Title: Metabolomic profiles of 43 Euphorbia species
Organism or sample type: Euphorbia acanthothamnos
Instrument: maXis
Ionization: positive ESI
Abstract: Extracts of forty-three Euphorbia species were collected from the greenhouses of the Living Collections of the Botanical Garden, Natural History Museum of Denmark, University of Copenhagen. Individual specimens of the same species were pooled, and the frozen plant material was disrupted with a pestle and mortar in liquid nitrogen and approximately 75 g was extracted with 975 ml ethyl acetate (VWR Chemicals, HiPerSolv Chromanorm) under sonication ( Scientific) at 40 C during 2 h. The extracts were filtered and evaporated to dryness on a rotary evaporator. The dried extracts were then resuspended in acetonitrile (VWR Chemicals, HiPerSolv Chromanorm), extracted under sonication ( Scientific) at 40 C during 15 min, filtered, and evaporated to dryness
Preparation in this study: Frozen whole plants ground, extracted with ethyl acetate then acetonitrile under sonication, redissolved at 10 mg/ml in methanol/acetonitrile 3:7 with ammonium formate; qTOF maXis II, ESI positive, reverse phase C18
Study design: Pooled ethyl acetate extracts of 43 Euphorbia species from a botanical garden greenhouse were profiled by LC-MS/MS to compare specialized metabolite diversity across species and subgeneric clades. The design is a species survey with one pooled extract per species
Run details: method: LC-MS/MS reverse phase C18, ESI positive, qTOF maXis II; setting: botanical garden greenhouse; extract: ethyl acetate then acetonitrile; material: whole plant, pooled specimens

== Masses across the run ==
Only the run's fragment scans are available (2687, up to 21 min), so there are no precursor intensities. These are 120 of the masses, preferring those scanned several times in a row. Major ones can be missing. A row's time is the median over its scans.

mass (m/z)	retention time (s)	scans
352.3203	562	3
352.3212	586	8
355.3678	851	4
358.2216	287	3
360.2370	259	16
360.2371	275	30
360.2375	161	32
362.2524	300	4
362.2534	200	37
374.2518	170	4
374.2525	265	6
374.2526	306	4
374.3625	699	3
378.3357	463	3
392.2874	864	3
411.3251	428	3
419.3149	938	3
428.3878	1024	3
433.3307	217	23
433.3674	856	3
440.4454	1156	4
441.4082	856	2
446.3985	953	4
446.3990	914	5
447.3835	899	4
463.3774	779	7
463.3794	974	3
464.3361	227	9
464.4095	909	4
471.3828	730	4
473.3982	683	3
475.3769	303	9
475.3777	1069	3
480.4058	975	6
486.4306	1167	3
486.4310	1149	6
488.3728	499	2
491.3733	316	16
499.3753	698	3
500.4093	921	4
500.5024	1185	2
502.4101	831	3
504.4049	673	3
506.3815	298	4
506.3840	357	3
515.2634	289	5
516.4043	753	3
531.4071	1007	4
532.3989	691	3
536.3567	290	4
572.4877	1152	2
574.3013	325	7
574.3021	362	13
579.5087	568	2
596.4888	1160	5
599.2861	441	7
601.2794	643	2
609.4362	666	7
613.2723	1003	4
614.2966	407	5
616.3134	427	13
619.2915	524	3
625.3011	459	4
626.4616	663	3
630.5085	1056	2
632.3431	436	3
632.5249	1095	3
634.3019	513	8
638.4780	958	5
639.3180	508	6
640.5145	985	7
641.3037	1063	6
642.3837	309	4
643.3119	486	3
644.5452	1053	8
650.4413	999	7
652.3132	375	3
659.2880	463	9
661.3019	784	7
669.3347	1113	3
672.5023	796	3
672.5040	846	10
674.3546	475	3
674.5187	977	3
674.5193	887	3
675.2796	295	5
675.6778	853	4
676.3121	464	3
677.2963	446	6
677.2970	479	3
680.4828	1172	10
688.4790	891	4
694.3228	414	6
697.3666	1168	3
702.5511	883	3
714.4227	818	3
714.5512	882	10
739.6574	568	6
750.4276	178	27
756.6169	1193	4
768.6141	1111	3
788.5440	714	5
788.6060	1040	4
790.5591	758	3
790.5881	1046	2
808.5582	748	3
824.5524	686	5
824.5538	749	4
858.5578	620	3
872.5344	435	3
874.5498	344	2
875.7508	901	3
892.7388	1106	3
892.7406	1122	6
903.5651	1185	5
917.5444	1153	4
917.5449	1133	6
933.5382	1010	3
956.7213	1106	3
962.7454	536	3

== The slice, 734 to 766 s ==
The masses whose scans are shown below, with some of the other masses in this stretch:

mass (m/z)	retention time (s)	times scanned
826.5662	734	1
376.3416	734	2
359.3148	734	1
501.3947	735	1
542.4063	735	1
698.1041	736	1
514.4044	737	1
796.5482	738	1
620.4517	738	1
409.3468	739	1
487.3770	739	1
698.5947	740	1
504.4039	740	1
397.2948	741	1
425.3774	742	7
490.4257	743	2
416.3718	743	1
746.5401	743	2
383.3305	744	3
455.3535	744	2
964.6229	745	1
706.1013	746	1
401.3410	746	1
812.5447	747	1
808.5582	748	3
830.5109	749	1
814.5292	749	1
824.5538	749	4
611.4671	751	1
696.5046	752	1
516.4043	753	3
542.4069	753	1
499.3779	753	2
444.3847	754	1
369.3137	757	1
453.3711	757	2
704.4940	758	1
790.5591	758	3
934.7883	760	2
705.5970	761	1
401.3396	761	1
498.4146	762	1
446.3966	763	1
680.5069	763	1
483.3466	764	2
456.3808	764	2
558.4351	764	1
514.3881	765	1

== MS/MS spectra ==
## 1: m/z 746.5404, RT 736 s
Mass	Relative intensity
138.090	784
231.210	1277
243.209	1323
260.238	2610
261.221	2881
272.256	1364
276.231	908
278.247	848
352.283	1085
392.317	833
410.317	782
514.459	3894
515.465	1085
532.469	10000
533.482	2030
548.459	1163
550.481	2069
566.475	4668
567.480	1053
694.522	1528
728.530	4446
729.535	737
Ion C40H76NO11+, likely [M+H]+ of C40H75NO11; structure open. Estimated probability 0.86.
Peak formulas, by exact mass:
138.090 C8H12NO+
231.210 C17H27+
243.209 C18H27+
272.256 C16H34NO2+
276.231 C18H30NO+
278.247 C18H32NO+
352.283 C21H38NO3+
532.469 C34H62NO3+
550.481 C34H64NO4+
566.475 C34H64NO5+

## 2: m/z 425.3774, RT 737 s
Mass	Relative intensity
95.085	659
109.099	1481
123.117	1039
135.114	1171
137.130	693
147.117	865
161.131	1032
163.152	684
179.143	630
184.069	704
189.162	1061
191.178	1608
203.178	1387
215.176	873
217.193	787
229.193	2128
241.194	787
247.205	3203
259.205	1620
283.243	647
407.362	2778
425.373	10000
Composition C30H49O+; not identified further.

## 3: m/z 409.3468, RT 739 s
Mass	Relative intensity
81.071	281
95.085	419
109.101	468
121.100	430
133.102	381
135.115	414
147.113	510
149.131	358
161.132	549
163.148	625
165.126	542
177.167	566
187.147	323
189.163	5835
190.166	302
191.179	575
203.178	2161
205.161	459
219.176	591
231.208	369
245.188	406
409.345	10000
Ion formula probably C29H45O+. Possibly formed in the source. Estimated probability 0.74.
Peak formulas, by exact mass:
95.085 C7H11+
109.101 C8H13+
135.115 C10H15+
149.131 C11H17+
165.126 C11H17O+
187.147 C14H19+
189.163 C14H21+
191.179 C14H23+
203.178 C15H23+
245.188 C17H25O+
409.345 precursor

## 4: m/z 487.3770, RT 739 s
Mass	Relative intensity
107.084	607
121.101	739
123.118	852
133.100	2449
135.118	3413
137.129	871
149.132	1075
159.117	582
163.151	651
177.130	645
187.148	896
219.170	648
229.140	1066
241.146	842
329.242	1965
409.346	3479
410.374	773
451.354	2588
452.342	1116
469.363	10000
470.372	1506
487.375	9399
Composition C31H51O4+; not identified further. Estimated probability 0.97.
Peak formulas, by exact mass:
107.084 C8H11+
133.100 C10H13+
149.132 C11H17+
159.117 C12H15+
187.148 C14H19+
451.354 C31H47O2+ (2 H2O lost)
469.363 C31H49O3+ (H2O lost)
470.372 C31H50O3+•
487.375 precursor

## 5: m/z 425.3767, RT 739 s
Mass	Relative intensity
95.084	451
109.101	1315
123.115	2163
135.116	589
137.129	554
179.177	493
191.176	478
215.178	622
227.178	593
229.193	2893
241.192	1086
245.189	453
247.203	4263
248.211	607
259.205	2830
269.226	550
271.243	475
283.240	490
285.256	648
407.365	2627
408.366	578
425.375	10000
Composition C30H49O+; not identified further. Estimated probability 1.00.
Peak formulas, by exact mass:
95.084 C7H11+
109.101 C8H13+
123.115 C9H15+
135.116 C10H15+
179.177 C13H23+
215.178 C16H23+
227.178 C17H23+
229.193 C17H25+
245.189 C17H25O+
247.203 C17H27O+
248.211 C17H28O+•
259.205 C18H27O+
283.240 C21H31+
285.256 C21H33+
407.365 C30H47+ (H2O lost)
425.375 precursor

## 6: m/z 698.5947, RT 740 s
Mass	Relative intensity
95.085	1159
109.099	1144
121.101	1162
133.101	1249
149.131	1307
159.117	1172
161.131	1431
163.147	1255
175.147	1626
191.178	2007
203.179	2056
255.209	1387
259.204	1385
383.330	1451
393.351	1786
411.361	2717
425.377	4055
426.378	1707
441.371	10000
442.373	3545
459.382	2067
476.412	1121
Fragments with one fitting formula: 163.147 C12H19+, 149.131 C11H17+, 133.101 C10H13+, 95.085 C7H11+.

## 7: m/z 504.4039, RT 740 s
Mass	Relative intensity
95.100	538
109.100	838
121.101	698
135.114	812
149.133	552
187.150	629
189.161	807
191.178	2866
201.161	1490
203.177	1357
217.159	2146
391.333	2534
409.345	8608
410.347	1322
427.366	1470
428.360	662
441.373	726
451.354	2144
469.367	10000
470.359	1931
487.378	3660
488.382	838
Ion C31H54NO4+, likely [M+NH4]+ of C31H50O4; structure open. Estimated probability 0.73.
Peak formulas, by exact mass:
109.100 C8H13+
191.178 C14H23+
391.333 C29H43+
409.345 C29H45O+
451.354 C31H47O2+ (2 H2O + NH3 lost)
469.367 C31H49O3+ (H2O + NH3 lost)
470.359 C30H48NO3+
Structure candidates for C31H50O4 [M+NH4]+, most likely first:
Methyl lycernuate A, COC(=O)C1(C)C(O)CCC2(C)C3CCC4C(=CCC5C(C)(C)C(O)CCC45C)CC3(C)CCC21 18%
Methyl echinocystate, COC(=O)C12CCC(C)(C)CC1C1=CCC3C4(C)CCC(O)C(C)(C)C4CCC3(C)C1(C)CC2O 8%
COC(=O)C12CCC3(C)C(=CCC4C5(C)CCC(O)C(C)(C)C5CCC43C)C1CC(C)(C)C(O)C2 4%
other 70%

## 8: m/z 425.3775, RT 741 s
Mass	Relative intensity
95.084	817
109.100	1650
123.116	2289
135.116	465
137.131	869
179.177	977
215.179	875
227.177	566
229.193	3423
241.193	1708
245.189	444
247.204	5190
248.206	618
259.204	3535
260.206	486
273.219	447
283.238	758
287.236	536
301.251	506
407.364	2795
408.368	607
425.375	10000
Composition C30H49O+; not identified further. Estimated probability 1.00.
Peak formulas, by exact mass:
95.084 C7H11+
109.100 C8H13+
123.116 C9H15+
135.116 C10H15+
137.131 C10H17+
215.179 C16H23+
227.177 C17H23+
229.193 C17H25+
241.193 C18H25+
245.189 C17H25O+
247.204 C17H27O+
259.204 C18H27O+
273.219 C19H29O+
287.236 C20H31O+
301.251 C21H33O+
407.364 C30H47+ (H2O lost)
425.375 precursor

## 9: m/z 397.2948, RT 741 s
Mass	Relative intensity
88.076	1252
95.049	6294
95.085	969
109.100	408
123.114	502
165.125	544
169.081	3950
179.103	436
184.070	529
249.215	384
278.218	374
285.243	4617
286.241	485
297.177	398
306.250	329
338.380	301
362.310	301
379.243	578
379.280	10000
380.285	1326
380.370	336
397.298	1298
Fragments with one fitting formula: 95.085 C7H11+, 95.049 C6H7O+.

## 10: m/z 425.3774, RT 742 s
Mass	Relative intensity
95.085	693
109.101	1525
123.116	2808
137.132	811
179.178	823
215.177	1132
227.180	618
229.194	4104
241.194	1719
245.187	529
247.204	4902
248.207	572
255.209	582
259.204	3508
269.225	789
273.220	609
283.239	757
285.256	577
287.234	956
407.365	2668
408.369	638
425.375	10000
Composition C30H49O+; not identified further. Estimated probability 1.00.
Peak formulas, by exact mass:
95.085 C7H11+
109.101 C8H13+
123.116 C9H15+
137.132 C10H17+
179.178 C13H23+
215.177 C16H23+
229.194 C17H25+
241.194 C18H25+
247.204 C17H27O+
255.209 C19H27+
259.204 C18H27O+
269.225 C20H29+
273.220 C19H29O+
285.256 C21H33+
287.234 C20H31O+
407.365 C30H47+ (H2O lost)
425.375 precursor

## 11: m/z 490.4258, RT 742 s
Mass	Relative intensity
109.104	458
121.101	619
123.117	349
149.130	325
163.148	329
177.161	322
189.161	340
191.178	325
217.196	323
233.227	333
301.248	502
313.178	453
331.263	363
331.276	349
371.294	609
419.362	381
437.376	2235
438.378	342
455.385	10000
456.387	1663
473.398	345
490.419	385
Formula candidates: C31H56NO3+ 0.70. If C31H56NO3+: fragment formulas: 455.385 C31H51O2+, 437.376 C31H49O+.

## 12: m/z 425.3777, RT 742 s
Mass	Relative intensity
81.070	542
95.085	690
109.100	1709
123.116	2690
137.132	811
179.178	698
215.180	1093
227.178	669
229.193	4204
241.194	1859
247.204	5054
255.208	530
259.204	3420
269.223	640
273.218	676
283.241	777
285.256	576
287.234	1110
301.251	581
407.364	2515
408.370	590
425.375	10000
Composition C30H49O+; not identified further. Estimated probability 1.00.
Peak formulas, by exact mass:
81.070 C6H9+
95.085 C7H11+
109.100 C8H13+
123.116 C9H15+
137.132 C10H17+
179.178 C13H23+
227.178 C17H23+
229.193 C17H25+
241.194 C18H25+
247.204 C17H27O+
255.208 C19H27+
259.204 C18H27O+
283.241 C21H31+
285.256 C21H33+
287.234 C20H31O+
301.251 C21H33O+
407.364 C30H47+ (H2O lost)
425.375 precursor

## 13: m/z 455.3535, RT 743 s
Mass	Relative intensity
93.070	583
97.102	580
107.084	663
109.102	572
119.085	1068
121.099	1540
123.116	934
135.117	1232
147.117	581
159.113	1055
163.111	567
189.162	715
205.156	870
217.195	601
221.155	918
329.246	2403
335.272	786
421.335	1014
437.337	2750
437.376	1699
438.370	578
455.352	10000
Fragments with one fitting formula: 163.111 C11H15O+, 123.116 C9H15+, 119.085 C9H11+.

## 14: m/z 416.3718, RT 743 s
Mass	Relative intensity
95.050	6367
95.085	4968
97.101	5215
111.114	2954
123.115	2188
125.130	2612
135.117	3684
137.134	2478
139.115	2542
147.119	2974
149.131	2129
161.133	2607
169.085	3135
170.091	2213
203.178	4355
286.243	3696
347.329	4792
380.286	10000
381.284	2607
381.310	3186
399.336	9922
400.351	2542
Fragments with one fitting formula: 170.091 C7H12N3O2+, 149.131 C11H17+, 95.085 C7H11+.

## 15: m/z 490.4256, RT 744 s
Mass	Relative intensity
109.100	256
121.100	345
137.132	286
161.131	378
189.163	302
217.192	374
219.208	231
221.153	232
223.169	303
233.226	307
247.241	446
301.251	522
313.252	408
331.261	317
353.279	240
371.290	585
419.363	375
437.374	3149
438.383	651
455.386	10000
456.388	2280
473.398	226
Ion C31H56NO3+, likely [M+NH4]+ of C31H52O3; structure open. Estimated probability 0.97.
Peak formulas, by exact mass:
247.241 C18H31+
301.251 C21H33O+
437.374 C31H49O+ (2 H2O + NH3 lost)
455.386 C31H51O2+ (H2O + NH3 lost)

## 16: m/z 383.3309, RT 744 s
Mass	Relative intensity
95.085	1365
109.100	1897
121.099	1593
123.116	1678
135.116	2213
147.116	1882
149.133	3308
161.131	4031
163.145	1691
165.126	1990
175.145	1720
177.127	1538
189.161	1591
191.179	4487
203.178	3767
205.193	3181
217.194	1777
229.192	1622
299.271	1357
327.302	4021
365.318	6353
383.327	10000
Composition C27H43O+; not identified further. Estimated probability 0.99.
Peak formulas, by exact mass:
95.085 C7H11+
109.100 C8H13+
123.116 C9H15+
135.116 C10H15+
147.116 C11H15+
165.126 C11H17O+
191.179 C14H23+
203.178 C15H23+
217.194 C16H25+
299.271 C22H35+ (C5H8O lost)
327.302 C24H39+ (C3H4O lost)
365.318 C27H41+ (H2O lost)
383.327 precursor

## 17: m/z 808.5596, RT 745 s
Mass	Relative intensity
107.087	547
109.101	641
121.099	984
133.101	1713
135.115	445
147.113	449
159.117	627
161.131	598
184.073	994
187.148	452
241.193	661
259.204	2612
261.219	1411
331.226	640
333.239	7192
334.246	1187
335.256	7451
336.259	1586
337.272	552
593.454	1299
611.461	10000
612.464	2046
Fragments with one fitting formula: 109.101 C8H13+.

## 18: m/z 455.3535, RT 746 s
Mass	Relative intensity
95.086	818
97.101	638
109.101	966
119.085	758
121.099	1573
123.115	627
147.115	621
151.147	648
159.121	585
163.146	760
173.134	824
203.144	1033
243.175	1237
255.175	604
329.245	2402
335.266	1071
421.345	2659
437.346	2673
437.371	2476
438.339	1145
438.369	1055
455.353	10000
Fragments with one fitting formula: 163.146 C12H19+, 151.147 C11H19+, 147.115 C11H15+, 119.085 C9H11+, 109.101 C8H13+, 97.101 C7H13+.

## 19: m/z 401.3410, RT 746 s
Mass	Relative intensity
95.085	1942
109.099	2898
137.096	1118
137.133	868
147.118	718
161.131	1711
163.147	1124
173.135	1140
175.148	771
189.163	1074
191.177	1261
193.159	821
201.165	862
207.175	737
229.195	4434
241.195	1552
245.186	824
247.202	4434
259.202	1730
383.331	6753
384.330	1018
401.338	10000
Composition C27H45O2+; not identified further.

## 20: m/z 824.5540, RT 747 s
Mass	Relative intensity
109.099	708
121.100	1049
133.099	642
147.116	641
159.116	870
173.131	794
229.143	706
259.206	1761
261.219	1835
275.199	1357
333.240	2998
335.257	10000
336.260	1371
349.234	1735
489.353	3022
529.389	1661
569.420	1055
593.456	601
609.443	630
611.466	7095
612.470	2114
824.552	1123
Fragments with one fitting formula: 173.131 C13H17+, 159.116 C12H15+, 147.116 C11H15+.

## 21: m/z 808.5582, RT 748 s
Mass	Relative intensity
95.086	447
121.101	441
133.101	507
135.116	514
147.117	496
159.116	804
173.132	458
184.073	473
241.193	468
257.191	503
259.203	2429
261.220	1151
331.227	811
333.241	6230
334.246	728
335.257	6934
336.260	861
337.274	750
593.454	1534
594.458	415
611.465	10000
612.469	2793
Fragments with one fitting formula: 159.116 C12H15+, 135.116 C10H15+.

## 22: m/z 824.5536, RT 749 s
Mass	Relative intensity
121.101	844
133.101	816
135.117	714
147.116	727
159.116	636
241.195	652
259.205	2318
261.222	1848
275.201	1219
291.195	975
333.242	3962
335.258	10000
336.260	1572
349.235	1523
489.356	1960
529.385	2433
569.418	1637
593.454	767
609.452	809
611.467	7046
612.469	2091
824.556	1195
Fragments with one fitting formula: 159.116 C12H15+, 147.116 C11H15+.

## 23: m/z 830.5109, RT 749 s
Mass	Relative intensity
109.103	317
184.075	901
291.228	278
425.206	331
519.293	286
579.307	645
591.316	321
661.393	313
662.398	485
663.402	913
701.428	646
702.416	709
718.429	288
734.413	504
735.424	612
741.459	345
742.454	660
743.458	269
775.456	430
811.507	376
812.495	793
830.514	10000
Losses from the precursor: H2O to 812.495.

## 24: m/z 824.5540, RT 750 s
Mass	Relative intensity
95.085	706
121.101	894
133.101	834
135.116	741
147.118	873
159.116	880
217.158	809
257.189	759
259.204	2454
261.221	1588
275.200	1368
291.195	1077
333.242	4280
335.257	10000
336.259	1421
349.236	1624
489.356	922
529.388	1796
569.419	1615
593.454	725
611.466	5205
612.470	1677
Fragments with one fitting formula: 159.116 C12H15+, 135.116 C10H15+, 95.085 C7H11+.

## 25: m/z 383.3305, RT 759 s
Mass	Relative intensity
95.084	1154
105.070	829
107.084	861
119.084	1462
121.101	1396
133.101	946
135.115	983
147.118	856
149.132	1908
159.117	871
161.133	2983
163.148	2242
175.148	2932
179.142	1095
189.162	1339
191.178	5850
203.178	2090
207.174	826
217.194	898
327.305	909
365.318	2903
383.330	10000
Composition C27H43O+; not identified further. Estimated probability 0.99.
Peak formulas, by exact mass:
95.084 C7H11+
105.070 C8H9+
107.084 C8H11+
133.101 C10H13+
135.115 C10H15+
149.132 C11H17+
179.142 C12H19O+
189.162 C14H21+
191.178 C14H23+
203.178 C15H23+
207.174 C14H23O+
217.194 C16H25+
365.318 C27H41+ (H2O lost)
383.330 precursor

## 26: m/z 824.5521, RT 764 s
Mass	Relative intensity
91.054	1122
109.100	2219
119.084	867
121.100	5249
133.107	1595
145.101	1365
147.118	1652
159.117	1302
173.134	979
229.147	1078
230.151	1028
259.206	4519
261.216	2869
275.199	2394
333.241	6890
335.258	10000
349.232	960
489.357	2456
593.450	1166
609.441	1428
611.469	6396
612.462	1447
Fragments with one fitting formula: 109.100 C8H13+, 91.054 C7H7+.

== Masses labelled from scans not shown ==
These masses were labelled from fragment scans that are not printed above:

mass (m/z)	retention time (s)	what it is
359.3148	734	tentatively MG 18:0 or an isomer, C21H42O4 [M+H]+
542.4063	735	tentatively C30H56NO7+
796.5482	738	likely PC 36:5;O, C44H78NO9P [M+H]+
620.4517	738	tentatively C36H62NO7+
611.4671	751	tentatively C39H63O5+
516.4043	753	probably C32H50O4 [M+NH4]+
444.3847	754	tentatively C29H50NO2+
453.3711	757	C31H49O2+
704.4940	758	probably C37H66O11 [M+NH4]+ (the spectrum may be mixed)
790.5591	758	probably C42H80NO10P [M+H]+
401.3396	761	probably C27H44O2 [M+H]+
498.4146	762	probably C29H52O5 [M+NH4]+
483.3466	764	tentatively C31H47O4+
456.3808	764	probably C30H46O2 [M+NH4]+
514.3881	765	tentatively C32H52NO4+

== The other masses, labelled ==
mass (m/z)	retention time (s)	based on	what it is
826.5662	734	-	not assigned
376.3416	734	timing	probably [M+NH4]+ of the molecule that gives 359.3148 (tentatively MG 18:0 or an isomer)
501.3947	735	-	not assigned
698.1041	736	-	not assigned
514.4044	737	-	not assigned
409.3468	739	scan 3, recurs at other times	tentatively C29H45O+ (perhaps background, or a peak's tail)
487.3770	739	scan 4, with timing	probably [M+H]+ of the molecule that gives 504.4039 (C31H50O4)
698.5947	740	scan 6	not assigned
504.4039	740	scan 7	probably C31H50O4 [M+NH4]+
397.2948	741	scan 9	not assigned
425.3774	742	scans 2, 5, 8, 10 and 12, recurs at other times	probably C30H49O+ (perhaps background, or a peak's tail)
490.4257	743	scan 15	probably C31H52O3 [M+NH4]+
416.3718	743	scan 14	not assigned
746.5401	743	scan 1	probably C40H75NO11 [M+H]+
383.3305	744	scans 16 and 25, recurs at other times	C27H43O+ (perhaps background, or a peak's tail)
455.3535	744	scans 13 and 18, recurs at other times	not assigned (perhaps background, or a peak's tail)
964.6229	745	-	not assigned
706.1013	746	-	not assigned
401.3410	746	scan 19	probably C27H45O2+
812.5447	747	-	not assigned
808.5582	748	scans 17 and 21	not assigned
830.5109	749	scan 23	not assigned
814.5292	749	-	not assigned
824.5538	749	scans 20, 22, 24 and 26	not assigned
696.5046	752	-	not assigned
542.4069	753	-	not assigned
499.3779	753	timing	probably [M+H]+ of the molecule that gives 516.4043 (C32H50O4)
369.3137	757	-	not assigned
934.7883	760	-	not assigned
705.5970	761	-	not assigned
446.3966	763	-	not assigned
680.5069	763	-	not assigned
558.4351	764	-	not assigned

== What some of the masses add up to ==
- At 734 s, 2 masses probably come from one molecule, tentatively MG 18:0 or an isomer (C21H42O4): 359.3148 [M+H]+ and 376.3416 [M+NH4]+.
- At 740 s, 2 masses probably come from one molecule, C31H50O4: 504.4039 [M+NH4]+ and 487.3770 [M+H]+.
- At 753 s, 2 masses probably come from one molecule, C32H50O4: 516.4043 [M+NH4]+ and 499.3779 [M+H]+.